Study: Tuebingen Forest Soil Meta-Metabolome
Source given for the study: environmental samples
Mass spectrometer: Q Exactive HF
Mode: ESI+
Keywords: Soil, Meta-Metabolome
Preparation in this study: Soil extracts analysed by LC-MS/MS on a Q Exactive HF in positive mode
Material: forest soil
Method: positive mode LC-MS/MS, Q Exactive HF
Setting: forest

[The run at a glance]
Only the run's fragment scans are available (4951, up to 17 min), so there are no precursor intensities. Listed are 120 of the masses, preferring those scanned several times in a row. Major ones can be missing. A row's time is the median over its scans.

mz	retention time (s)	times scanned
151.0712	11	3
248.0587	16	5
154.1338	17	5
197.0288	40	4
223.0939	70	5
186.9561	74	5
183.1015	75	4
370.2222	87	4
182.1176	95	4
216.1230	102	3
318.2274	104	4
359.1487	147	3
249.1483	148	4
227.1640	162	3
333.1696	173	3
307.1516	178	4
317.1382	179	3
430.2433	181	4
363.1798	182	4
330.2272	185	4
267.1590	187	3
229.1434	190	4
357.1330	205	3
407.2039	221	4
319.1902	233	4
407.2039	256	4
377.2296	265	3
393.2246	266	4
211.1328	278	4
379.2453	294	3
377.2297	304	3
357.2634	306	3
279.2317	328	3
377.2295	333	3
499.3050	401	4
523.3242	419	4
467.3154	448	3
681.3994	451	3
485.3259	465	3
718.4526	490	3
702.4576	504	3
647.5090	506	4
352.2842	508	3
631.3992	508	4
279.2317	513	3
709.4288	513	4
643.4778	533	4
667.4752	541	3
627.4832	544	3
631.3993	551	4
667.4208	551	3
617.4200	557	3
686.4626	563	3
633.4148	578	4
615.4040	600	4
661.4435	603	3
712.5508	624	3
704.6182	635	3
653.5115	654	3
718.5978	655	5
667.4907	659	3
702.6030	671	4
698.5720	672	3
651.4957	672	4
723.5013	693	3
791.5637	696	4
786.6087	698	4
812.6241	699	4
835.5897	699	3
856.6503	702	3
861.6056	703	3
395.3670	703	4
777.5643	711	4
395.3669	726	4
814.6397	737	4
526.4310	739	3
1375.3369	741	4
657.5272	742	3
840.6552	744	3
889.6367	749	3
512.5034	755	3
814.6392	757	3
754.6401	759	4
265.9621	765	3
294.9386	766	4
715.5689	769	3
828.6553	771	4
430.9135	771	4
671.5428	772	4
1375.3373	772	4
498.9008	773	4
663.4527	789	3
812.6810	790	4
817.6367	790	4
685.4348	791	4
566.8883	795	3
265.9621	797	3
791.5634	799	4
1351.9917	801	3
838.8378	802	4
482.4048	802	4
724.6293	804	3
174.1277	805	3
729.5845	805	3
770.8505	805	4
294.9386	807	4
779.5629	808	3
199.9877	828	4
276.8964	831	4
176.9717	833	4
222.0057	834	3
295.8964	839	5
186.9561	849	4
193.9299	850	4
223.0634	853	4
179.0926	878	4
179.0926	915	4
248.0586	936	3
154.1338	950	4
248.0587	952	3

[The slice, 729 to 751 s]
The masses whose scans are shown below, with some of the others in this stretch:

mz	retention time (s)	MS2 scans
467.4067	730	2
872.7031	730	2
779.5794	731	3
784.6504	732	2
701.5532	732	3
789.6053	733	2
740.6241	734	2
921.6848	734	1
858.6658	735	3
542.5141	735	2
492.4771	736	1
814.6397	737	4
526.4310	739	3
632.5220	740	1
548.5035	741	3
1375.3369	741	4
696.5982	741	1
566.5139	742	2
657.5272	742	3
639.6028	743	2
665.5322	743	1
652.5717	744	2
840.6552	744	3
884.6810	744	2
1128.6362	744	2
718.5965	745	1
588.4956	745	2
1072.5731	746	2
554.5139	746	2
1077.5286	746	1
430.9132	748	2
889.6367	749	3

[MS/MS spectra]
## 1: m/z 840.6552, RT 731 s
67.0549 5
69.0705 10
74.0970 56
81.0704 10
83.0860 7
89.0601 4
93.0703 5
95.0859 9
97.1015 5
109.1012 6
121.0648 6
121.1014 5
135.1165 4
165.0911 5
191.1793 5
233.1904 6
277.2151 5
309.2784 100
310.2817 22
Tentative composition C48H90NO10+. Another ion of the same compound would help confirm this.
Assigned peaks: 67.0549: C5H7+ | 69.0705: C5H9+ | 74.0970: C4H12N+ | 81.0704: C6H9+ | 83.0860: C6H11+ | 93.0703: C7H9+ | 95.0859: C7H11+ | 97.1015: C7H13+ | 109.1012: C8H13+ | 121.0648: C8H9O+ | 165.0911: C10H13O2+ | 191.1793: C14H23+ | 233.1904: C16H25O+ | 309.2784: C20H37O2+

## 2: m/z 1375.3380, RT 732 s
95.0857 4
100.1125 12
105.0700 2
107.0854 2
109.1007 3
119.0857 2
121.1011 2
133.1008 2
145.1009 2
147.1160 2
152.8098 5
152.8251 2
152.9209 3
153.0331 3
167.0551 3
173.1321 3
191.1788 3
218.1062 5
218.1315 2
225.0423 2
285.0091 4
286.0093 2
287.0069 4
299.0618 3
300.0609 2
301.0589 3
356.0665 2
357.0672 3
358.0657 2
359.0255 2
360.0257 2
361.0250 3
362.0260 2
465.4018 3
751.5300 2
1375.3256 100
Fragments with one fitting formula: 119.0857 C9H11+, 107.0854 C8H11+, 105.0700 C8H9+, 100.1125 C6H14N+, 95.0857 C7H11+.

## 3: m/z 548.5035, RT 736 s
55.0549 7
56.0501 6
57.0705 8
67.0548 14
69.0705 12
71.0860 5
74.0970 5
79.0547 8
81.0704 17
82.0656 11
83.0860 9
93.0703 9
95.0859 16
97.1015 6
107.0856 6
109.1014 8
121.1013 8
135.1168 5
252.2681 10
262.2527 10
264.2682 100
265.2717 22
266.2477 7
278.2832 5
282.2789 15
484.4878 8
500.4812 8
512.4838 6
Level 3: Cer 18:1;O2/17:2 | C35H65NO3 | [M+H]+.
Assigned peaks: 55.0549: C4H7+ | 56.0501: C3H6N+ | 57.0705: C4H9+ | 67.0548: C5H7+ | 69.0705: C5H9+ | 71.0860: C5H11+ | 74.0970: C4H12N+ | 79.0547: C6H7+ | 81.0704: C6H9+ | 82.0656: C5H8N+ | 83.0860: C6H11+ | 93.0703: C7H9+ | 95.0859: C7H11+ | 97.1015: C7H13+ | 107.0856: C8H11+ | 109.1014: C8H13+ | 252.2681: C17H34N+ | 262.2527: C18H32N+ | 264.2682: C18H34N+ | 266.2477: C17H32NO+ | 282.2789: C18H36NO+ | 484.4878: C34H62N+ (loss of CH2O2 + H2O) | 512.4838: C35H62NO+ (loss of 2 H2O)

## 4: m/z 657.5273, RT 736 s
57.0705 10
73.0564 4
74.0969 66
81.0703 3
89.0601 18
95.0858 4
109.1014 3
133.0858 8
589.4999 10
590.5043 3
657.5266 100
Ion formula C36H74NaO8+; adduct and structure open. Another ion of the same compound would help confirm this.

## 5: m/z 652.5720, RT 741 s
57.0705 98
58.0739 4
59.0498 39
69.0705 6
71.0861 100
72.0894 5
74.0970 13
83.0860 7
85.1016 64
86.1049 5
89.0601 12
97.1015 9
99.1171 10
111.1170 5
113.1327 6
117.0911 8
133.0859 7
Likely formula C36H74O8 ([M+NH4]+, ion C36H78NO8+). Likely class: Organooxygen compounds.
Assigned peaks: 57.0705: C4H9+ | 59.0498: C3H7O+ | 69.0705: C5H9+ | 71.0861: C5H11+ | 83.0860: C6H11+ | 85.1016: C6H13+ | 97.1015: C7H13+ | 99.1171: C7H15+ | 111.1170: C8H15+ | 113.1327: C8H17+ | 117.0911: C6H13O2+

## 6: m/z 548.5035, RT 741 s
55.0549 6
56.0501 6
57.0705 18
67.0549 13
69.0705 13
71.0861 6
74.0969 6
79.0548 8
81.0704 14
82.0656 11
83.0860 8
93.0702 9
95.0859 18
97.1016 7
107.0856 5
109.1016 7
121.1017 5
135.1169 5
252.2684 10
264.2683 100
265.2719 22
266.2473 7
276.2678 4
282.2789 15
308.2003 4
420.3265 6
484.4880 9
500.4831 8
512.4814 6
Lipid: Cer 18:1;O2/17:2 (C35H65NO3, [M+H]+).
Assigned peaks: 55.0549: C4H7+ | 56.0501: C3H6N+ | 57.0705: C4H9+ | 67.0549: C5H7+ | 69.0705: C5H9+ | 71.0861: C5H11+ | 74.0969: C4H12N+ | 79.0548: C6H7+ | 81.0704: C6H9+ | 82.0656: C5H8N+ | 83.0860: C6H11+ | 93.0702: C7H9+ | 95.0859: C7H11+ | 97.1016: C7H13+ | 107.0856: C8H11+ | 109.1016: C8H13+ | 252.2684: C17H34N+ | 264.2683: C18H34N+ | 266.2473: C17H32NO+ | 282.2789: C18H36NO+ | 484.4880: C34H62N+ (loss of CH2O2 + H2O) | 500.4831: C34H62NO+ (loss of CH4O2)

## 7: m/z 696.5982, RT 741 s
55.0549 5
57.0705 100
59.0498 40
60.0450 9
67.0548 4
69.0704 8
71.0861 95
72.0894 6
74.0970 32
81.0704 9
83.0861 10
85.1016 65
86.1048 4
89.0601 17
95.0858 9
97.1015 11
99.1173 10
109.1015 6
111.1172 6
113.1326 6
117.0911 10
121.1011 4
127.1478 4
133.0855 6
Tentative composition C38H82NO9+. The call may need more than this one scan.
Assigned peaks: 55.0549: C4H7+ | 57.0705: C4H9+ | 59.0498: C3H7O+ | 67.0548: C5H7+ | 69.0704: C5H9+ | 71.0861: C5H11+ | 81.0704: C6H9+ | 83.0861: C6H11+ | 85.1016: C6H13+ | 95.0858: C7H11+ | 97.1015: C7H13+ | 99.1173: C7H15+ | 109.1015: C8H13+ | 111.1172: C8H15+ | 113.1326: C8H17+ | 117.0911: C6H13O2+ | 127.1478: C9H19+

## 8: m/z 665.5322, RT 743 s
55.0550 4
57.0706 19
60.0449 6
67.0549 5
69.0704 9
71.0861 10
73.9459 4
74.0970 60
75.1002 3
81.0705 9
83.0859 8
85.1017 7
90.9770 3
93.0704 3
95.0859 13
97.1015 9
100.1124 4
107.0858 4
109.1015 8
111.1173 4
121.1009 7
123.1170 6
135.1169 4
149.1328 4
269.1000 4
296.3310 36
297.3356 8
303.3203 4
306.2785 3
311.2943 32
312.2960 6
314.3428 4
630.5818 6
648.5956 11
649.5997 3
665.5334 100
Fragments with one fitting formula: 149.1328 C11H17+, 111.1173 C8H15+, 109.1015 C8H13+, 107.0858 C8H11+, 100.1124 C6H14N+, 97.1015 C7H13+, 95.0859 C7H11+, 93.0704 C7H9+, 85.1017 C6H13+, 83.0859 C6H11+, 71.0861 C5H11+, 60.0449 C2H6NO+.

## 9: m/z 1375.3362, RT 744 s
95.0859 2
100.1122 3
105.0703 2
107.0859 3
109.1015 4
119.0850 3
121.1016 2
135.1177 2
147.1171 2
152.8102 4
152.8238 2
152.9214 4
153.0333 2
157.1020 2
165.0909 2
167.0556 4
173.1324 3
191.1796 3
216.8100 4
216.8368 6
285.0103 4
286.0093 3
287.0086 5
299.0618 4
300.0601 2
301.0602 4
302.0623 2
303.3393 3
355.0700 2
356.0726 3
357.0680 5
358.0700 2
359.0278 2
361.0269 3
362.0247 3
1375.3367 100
Fragments with one fitting formula: 109.1015 C8H13+, 107.0859 C8H11+, 105.0703 C8H9+, 100.1122 C6H14N+, 95.0859 C7H11+.

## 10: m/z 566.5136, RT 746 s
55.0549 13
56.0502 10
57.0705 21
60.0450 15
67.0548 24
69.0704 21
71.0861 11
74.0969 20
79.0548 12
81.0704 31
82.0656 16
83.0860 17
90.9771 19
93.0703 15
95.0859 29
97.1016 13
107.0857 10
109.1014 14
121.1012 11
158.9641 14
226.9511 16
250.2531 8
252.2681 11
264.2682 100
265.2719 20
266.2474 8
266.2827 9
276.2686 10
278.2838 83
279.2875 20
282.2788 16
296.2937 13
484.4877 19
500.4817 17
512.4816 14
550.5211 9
Tentative composition C35H68NO4+.
Assigned peaks: 55.0549: C4H7+ | 56.0502: C3H6N+ | 57.0705: C4H9+ | 60.0450: C2H6NO+ | 67.0548: C5H7+ | 69.0704: C5H9+ | 71.0861: C5H11+ | 74.0969: C4H12N+ | 79.0548: C6H7+ | 81.0704: C6H9+ | 82.0656: C5H8N+ | 83.0860: C6H11+ | 93.0703: C7H9+ | 95.0859: C7H11+ | 97.1016: C7H13+ | 107.0857: C8H11+ | 109.1014: C8H13+ | 250.2531: C17H32N+ | 252.2681: C17H34N+ | 264.2682: C18H34N+ | 266.2474: C17H32NO+ | 276.2686: C19H34N+ | 278.2838: C19H36N+ | 282.2788: C18H36NO+ | 484.4877: C34H62N+

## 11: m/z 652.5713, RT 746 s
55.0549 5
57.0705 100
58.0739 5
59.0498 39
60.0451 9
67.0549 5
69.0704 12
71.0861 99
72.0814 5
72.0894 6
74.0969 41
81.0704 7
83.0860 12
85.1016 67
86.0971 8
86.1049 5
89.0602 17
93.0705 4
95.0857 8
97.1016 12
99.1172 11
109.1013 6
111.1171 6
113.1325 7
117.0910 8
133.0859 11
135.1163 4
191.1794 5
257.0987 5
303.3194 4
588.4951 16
Ion formula C36H78NO8+; adduct and structure open. Likely class: Organooxygen compounds.
Assigned peaks: 55.0549: C4H7+ | 57.0705: C4H9+ | 59.0498: C3H7O+ | 67.0549: C5H7+ | 69.0704: C5H9+ | 71.0861: C5H11+ | 81.0704: C6H9+ | 83.0860: C6H11+ | 85.1016: C6H13+ | 93.0705: C7H9+ | 95.0857: C7H11+ | 97.1016: C7H13+ | 99.1172: C7H15+ | 109.1013: C8H13+ | 111.1171: C8H15+ | 113.1325: C8H17+ | 117.0910: C6H13O2+ | 191.1794: C14H23+

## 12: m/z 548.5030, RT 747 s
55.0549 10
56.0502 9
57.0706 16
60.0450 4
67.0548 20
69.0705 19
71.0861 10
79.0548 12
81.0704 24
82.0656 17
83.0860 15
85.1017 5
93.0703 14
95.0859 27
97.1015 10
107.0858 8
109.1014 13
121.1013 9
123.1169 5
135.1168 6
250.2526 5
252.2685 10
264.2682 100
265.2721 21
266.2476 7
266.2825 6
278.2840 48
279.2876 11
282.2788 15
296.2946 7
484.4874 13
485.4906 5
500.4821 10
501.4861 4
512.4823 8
Fragments are those of a ceramide. Mass fits Cer 35:3;O2, C35H65NO3, as [M+H]+.
Assigned peaks: 55.0549: C4H7+ | 56.0502: C3H6N+ | 57.0706: C4H9+ | 60.0450: C2H6NO+ | 67.0548: C5H7+ | 69.0705: C5H9+ | 71.0861: C5H11+ | 79.0548: C6H7+ | 81.0704: C6H9+ | 82.0656: C5H8N+ | 83.0860: C6H11+ | 85.1017: C6H13+ | 93.0703: C7H9+ | 95.0859: C7H11+ | 97.1015: C7H13+ | 107.0858: C8H11+ | 109.1014: C8H13+ | 250.2526: C17H32N+ | 252.2685: C17H34N+ | 264.2682: C18H34N+ | 266.2476: C17H32NO+ | 278.2840: C19H36N+ | 282.2788: C18H36NO+ | 296.2946: C19H38NO+ | 484.4874: C34H62N+ (loss of CH2O2 + H2O) | 500.4821: C34H62NO+ (loss of CH4O2) | 512.4823: C35H62NO+ (loss of 2 H2O)

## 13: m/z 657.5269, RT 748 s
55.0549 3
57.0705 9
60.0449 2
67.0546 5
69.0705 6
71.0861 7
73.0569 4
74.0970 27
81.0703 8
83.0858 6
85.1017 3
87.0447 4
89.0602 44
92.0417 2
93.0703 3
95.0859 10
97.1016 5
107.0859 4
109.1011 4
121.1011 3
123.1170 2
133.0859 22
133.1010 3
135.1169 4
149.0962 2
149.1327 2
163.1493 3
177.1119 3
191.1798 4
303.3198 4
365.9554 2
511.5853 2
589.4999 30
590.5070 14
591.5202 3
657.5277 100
Elutes with scan 5, and together they fit one molecule, C36H74O8, as [M+NH4]+ there and [M+Na]+ here. So this ion is probably C36H74NaO8+.
Assigned peaks: 55.0549: C4H7+ | 57.0705: C4H9+ | 67.0546: C5H7+ | 69.0705: C5H9+ | 71.0861: C5H11+ | 81.0703: C6H9+ | 83.0858: C6H11+ | 85.1017: C6H13+ | 87.0447: C4H7O2+ | 93.0703: C7H9+ | 95.0859: C7H11+ | 97.1016: C7H13+ | 107.0859: C8H11+ | 109.1011: C8H13+ | 149.1327: C11H17+ | 163.1493: C12H19+ | 191.1798: C14H23+ | 591.5202: C34H71O7+ (loss of C2H3NaO) | 657.5277: C36H74NaO8+ precursor

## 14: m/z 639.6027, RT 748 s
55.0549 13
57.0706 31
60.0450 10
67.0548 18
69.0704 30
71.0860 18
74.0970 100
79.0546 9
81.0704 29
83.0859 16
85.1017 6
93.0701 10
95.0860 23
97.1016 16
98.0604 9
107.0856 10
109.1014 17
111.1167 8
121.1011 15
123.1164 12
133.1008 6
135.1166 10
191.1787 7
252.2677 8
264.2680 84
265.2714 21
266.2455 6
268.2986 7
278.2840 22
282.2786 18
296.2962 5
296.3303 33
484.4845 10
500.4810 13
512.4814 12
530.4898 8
Fragments with one fitting formula: 111.1167 C8H15+, 109.1014 C8H13+, 107.0856 C8H11+, 98.0604 C5H8NO+, 97.1016 C7H13+, 95.0860 C7H11+, 93.0701 C7H9+, 85.1017 C6H13+, 83.0859 C6H11+, 81.0704 C6H9+, 79.0546 C6H7+, 74.0970 C4H12N+, 71.0860 C5H11+, 69.0704 C5H9+, 67.0548 C5H7+.

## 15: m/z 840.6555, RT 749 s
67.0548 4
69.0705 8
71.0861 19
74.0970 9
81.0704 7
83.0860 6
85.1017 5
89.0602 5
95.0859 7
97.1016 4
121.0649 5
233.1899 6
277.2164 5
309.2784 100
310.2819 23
Tentative composition C48H90NO10+. Another ion of the same compound would help confirm this.
Assigned peaks: 67.0548: C5H7+ | 69.0705: C5H9+ | 71.0861: C5H11+ | 74.0970: C4H12N+ | 81.0704: C6H9+ | 83.0860: C6H11+ | 85.1017: C6H13+ | 95.0859: C7H11+ | 97.1016: C7H13+ | 121.0649: C8H9O+ | 233.1899: C16H25O+ | 277.2164: C18H29O2+ | 309.2784: C20H37O2+

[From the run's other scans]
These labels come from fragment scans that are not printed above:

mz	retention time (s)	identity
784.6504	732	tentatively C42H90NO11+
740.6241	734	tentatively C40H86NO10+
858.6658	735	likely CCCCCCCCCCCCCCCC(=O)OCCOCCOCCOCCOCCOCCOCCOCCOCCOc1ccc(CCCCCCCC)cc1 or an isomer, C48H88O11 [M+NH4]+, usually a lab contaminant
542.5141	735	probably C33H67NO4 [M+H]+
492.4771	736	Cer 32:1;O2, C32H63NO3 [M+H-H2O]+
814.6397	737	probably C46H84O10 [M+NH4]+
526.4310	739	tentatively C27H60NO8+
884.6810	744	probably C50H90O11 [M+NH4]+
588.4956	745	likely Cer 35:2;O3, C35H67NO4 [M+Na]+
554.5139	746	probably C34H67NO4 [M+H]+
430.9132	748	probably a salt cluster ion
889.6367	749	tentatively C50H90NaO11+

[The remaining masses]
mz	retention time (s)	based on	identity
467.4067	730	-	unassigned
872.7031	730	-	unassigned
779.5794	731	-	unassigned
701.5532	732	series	likely an ethoxylated polymer, one of a series with steps of C2H4O
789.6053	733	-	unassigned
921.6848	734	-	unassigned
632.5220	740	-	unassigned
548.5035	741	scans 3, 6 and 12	Cer 18:1;O2/17:2, C35H65NO3 [M+H]+
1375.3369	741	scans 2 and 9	unassigned
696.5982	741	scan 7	tentatively C38H82NO9+
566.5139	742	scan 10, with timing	probably [M+H]+ of the molecule that gives 588.4956 (likely Cer 35:2;O3)
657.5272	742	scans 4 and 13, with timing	probably [M+Na]+ of the molecule that gives 652.5717 (C36H74O8)
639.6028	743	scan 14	unassigned
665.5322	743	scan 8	unassigned
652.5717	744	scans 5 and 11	probably C36H74O8 [M+NH4]+
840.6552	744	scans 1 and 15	tentatively C48H90NO10+
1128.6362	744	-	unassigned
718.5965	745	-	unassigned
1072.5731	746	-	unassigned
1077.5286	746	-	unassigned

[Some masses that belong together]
- At 744 s, 2 masses probably come from one molecule, C36H74O8: 652.5717 [M+NH4]+ and 657.5272 [M+Na]+.
- At 745 s, 2 masses probably come from one molecule, likely Cer 35:2;O3 (C35H67NO4): 588.4956 [M+Na]+ and 566.5139 [M+H]+.